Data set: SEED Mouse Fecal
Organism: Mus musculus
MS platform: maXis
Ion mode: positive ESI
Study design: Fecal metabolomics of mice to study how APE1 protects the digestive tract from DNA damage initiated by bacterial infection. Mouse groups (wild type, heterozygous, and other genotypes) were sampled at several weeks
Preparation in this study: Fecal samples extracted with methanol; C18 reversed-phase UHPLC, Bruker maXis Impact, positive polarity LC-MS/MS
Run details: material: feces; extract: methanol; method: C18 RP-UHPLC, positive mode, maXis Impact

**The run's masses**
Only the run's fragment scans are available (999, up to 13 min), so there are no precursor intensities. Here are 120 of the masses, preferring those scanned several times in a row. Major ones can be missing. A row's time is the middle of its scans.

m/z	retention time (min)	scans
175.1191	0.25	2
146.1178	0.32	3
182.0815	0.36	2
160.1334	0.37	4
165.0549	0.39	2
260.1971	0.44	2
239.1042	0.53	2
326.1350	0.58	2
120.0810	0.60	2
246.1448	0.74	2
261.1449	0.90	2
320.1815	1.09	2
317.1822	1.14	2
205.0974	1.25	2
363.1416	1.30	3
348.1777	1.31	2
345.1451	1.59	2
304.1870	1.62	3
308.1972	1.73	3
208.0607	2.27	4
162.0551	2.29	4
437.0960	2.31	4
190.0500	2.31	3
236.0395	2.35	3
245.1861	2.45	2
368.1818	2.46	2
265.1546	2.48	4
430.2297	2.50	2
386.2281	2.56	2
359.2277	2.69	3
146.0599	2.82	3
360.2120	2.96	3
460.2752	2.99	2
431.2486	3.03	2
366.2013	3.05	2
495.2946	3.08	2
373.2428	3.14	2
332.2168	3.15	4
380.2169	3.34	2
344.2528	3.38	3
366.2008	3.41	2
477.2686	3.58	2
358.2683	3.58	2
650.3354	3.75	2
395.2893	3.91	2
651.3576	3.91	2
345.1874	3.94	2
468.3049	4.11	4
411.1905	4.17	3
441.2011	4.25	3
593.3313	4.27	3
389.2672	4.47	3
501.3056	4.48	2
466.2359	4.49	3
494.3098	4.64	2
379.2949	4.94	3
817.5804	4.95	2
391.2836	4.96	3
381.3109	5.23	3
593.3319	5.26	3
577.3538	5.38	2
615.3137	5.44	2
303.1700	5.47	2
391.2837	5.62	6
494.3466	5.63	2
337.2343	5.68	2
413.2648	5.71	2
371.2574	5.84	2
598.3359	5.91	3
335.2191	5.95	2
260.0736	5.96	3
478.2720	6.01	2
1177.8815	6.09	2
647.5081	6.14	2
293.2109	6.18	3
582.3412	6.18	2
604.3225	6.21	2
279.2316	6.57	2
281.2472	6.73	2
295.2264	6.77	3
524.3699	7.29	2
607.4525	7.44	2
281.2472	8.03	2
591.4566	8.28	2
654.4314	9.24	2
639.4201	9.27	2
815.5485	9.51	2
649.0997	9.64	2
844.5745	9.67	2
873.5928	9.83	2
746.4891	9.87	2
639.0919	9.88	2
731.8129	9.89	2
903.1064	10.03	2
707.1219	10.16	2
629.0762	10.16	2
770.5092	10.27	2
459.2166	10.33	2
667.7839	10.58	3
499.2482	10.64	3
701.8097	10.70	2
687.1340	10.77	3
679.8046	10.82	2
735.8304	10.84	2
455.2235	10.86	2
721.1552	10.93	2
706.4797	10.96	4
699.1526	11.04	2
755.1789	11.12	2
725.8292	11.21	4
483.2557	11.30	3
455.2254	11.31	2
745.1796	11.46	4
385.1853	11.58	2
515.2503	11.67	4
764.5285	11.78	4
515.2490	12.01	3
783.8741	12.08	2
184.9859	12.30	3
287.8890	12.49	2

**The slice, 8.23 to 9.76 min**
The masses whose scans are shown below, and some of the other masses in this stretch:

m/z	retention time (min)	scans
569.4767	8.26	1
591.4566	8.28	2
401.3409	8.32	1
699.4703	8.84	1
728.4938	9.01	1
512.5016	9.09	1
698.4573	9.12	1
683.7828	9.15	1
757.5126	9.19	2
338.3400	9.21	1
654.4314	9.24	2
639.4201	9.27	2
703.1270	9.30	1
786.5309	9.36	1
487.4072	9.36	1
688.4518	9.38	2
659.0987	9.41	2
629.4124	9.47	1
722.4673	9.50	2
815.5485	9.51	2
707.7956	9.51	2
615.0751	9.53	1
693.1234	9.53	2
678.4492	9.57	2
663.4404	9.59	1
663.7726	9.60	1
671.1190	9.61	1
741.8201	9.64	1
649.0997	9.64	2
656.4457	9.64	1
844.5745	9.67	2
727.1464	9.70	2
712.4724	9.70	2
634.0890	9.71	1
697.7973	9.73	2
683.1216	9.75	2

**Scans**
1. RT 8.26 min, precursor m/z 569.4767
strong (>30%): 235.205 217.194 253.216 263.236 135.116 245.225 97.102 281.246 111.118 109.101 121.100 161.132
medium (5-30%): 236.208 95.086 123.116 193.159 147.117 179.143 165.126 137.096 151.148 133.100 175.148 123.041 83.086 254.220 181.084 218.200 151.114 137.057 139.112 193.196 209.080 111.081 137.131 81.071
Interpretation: Best ion formula, uncertain: C34H65O6+. Another ion of the same compound would help confirm this. (p = 0.72).
Annotated peaks:
  281.246 C18H33O2+
  263.236 C18H31O+
  253.216 C16H29O2+
  235.205 C16H27O+
  217.194 C16H25+
  193.196 C14H25+
  193.159 C13H21O+
  179.143 C12H19O+
  175.148 C13H19+
  161.132 C12H17+
  151.148 C11H19+
  147.117 C11H15+
  139.112 C9H15O+
  137.096 C9H13O+
  135.116 C10H15+
  133.100 C10H13+
  123.116 C9H15+
  111.081 C7H11O+
  109.101 C8H13+
  97.102 C7H13+
  95.086 C7H11+
  83.086 C6H11+

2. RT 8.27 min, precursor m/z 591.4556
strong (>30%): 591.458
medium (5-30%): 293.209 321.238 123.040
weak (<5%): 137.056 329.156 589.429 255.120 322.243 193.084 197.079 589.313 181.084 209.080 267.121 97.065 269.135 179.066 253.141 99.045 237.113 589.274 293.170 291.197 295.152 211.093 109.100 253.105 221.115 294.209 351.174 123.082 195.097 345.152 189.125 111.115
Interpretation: Best ion formula, uncertain: C34H64NaO6+. A better scan would help confirm this.

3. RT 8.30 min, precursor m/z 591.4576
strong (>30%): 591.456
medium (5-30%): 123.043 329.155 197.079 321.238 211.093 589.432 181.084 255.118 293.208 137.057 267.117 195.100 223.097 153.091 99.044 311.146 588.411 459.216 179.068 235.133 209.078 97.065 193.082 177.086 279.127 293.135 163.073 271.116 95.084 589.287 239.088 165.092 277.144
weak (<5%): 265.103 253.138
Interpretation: Best ion formula, uncertain: C34H64NaO6+. A better scan would help confirm this.

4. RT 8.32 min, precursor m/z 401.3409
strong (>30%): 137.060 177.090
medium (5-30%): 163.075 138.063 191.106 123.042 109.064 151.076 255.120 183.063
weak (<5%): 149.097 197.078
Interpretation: Best ion formula, uncertain: C27H45O2+. A better scan would help confirm this. (p = 0.84).
Annotated peaks:
  191.106 C12H15O2+
  163.075 C10H11O2+
  151.076 C9H11O2+
  149.097 C10H13O+
  137.060 C8H9O2+
  109.064 C7H9O+

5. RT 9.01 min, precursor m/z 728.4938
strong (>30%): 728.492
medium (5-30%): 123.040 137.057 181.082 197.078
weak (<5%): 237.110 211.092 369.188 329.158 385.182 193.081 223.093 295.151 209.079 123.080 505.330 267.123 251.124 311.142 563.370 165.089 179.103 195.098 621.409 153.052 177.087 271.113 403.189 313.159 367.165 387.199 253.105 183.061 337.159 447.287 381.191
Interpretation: By mass alone: 123.080 C8H11O+. No formula scored well. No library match.

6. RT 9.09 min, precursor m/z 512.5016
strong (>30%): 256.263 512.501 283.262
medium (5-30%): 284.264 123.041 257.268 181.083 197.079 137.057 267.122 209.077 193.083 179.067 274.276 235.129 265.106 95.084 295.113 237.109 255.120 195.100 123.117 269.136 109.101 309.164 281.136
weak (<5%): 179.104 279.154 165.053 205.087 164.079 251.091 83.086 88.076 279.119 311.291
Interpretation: Best ion formula, uncertain: C32H66NO3+. (p = 0.65).
Annotated peaks:
  512.501 C32H66NO3+ precursor
  283.262 C18H35O2+
  256.263 C16H34NO+
  123.117 C9H15+
  109.101 C8H13+
  88.076 C4H10NO+
  83.086 C6H11+

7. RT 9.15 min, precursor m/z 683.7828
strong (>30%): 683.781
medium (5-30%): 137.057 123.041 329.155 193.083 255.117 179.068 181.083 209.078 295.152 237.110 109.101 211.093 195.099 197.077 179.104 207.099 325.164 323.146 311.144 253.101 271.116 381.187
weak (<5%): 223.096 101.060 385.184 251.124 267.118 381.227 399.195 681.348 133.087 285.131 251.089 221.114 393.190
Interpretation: By mass alone: 109.101 C8H13+, 101.060 C5H9O2+. No formula scored well. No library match.

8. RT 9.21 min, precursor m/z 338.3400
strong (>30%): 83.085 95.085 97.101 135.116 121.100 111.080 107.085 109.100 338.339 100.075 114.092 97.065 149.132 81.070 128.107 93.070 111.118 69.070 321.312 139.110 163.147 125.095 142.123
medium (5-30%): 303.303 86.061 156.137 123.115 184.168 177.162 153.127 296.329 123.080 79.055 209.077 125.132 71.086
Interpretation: Losses from the precursor: H2O + NH3 to 303.303, C2H2O to 296.329. Ranked ion formulas (unconfirmed): C22H44NO+, score 0.84. The first would be C22H43NO as [M+H]+. Under C22H44NO+: peaks explained: 303.303 C22H39+, 163.147 C12H19+, 153.127 C10H17O+, 149.132 C11H17+, 142.123 C8H16NO+, 135.116 C10H15+, 128.107 C7H14NO+, 125.132 C9H17+, 125.095 C8H13O+, 123.080 C8H11O+, 121.100 C9H13+, 114.092 C6H12NO+, 111.080 C7H11O+, 109.100 C8H13+, 107.085 C8H11+, 100.075 C5H10NO+, 97.101 C7H13+, 97.065 C6H9O+, 95.085 C7H11+, 93.070 C7H9+, 86.061 C4H8NO+, 83.085 C6H11+, 81.070 C6H9+, 79.055 C6H7+, 71.086 C5H11+, 69.070 C5H9+. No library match.

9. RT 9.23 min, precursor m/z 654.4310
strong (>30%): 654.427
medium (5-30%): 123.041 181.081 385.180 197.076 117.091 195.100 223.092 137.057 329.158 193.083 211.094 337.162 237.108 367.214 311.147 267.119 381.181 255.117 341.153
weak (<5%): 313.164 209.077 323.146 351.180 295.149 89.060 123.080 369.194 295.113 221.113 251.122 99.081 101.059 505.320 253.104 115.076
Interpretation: By mass alone: 99.081 C6H11O+, 89.060 C4H9O2+. Often a marker: 89.060 (polyethylene glycol unit); isomers are possible. No formula scored well. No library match.

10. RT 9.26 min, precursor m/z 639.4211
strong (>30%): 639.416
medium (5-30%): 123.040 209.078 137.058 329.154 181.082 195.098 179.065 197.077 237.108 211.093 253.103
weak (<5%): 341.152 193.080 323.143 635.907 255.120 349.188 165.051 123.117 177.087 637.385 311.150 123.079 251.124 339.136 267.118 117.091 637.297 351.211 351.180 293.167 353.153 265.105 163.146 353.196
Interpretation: By mass alone: 123.117 C9H15+, 117.091 C6H13O2+. No formula scored well. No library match.

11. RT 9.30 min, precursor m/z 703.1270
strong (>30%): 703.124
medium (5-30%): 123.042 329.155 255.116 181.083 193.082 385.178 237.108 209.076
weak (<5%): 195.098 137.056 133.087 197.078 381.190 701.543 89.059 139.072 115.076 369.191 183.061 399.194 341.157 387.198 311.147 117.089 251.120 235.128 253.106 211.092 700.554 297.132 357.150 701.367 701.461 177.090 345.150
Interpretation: By mass alone: 115.076 C6H11O2+, 89.059 C4H9O2+. Often a marker: 89.059 (polyethylene glycol unit); isomers are possible. No formula scored well. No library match.

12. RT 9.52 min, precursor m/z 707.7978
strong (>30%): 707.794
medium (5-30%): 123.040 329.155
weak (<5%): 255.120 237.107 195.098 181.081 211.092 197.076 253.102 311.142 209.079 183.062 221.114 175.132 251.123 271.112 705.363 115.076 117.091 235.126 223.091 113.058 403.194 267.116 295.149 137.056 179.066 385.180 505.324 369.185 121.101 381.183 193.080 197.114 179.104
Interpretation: By mass alone: 121.101 C9H13+, 115.076 C6H11O2+. No formula scored well. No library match.

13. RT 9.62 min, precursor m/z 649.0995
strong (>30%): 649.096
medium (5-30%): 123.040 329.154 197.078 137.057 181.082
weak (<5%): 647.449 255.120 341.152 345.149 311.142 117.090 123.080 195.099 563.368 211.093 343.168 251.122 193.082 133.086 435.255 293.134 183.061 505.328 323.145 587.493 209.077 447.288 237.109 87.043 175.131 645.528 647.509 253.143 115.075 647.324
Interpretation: By mass alone: 133.086 C6H13O3+, 115.075 C6H11O2+, 87.043 C4H7O2+. Often a marker: 133.086 (polyethylene glycol unit); isomers are possible. No formula scored well. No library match.

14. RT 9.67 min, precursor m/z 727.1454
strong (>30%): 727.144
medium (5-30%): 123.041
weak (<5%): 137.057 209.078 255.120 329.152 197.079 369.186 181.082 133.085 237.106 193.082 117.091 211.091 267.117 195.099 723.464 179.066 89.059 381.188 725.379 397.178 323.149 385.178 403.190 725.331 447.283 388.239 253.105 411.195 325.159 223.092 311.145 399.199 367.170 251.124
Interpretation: By mass alone: 117.091 C6H13O2+, 89.059 C4H9O2+. Often a marker: 89.059 (polyethylene glycol unit); isomers are possible. No formula scored well. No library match.

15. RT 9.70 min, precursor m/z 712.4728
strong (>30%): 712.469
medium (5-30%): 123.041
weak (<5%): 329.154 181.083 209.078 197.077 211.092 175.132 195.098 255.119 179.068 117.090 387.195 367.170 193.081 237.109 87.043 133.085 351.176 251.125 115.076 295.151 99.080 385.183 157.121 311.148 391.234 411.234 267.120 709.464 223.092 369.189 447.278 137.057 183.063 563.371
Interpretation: By mass alone: 115.076 C6H11O2+. No formula scored well. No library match.

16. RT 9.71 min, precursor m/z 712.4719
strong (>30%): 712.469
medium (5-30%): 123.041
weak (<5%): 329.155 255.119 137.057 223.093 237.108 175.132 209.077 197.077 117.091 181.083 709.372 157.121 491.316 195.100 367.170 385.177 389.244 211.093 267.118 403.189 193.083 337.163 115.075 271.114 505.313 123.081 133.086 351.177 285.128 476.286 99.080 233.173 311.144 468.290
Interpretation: By mass alone: 133.086 C6H13O3+, 123.081 C8H11O+, 117.091 C6H13O2+, 115.075 C6H11O2+. Often a marker: 133.086 (polyethylene glycol unit); isomers are possible. Ranked ion formulas (unconfirmed): C35H67N3NaO10+, score 0.17. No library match.

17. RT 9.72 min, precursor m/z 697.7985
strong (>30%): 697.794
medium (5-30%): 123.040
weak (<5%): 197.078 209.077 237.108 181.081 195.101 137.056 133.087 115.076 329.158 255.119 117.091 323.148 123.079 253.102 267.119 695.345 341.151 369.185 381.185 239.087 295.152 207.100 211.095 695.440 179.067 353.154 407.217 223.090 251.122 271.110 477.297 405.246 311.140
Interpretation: By mass alone: 117.091 C6H13O2+, 115.076 C6H11O2+. No formula scored well. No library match.

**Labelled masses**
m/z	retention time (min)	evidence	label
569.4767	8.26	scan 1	tentatively C34H65O6+
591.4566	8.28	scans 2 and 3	tentatively C34H64NaO6+
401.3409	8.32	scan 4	tentatively C27H45O2+
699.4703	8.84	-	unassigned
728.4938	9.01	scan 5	unassigned
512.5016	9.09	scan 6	tentatively C32H66NO3+
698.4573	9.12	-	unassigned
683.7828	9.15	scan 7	unassigned
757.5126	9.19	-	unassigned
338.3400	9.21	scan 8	unassigned
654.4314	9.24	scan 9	unassigned
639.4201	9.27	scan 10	unassigned
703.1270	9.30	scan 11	unassigned
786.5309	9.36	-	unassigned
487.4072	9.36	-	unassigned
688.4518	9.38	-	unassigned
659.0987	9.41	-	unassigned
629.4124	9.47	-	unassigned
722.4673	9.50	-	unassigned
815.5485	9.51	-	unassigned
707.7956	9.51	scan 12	unassigned
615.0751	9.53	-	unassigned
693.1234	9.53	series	likely a PEG-type polymer or detergent, one of a series 44.026 Da apart in neutral mass
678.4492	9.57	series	likely a PEG-type polymer or detergent, one of a series 44.026 Da apart in neutral mass
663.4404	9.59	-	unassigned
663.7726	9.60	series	likely a PEG-type polymer or detergent, one of a series 44.026 Da apart in neutral mass
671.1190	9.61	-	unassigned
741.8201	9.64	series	likely a PEG-type polymer or detergent, one of a series 44.026 Da apart in neutral mass
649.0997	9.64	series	likely a PEG-type polymer or detergent, one of a series 44.026 Da apart in neutral mass
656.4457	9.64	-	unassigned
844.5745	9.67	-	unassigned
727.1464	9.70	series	likely a PEG-type polymer or detergent, one of a series 44.026 Da apart in neutral mass
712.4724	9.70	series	likely a PEG-type polymer or detergent, one of a series 44.026 Da apart in neutral mass
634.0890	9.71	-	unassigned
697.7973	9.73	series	likely a PEG-type polymer or detergent, one of a series 44.026 Da apart in neutral mass
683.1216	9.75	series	likely a PEG-type polymer or detergent, one of a series 44.026 Da apart in neutral mass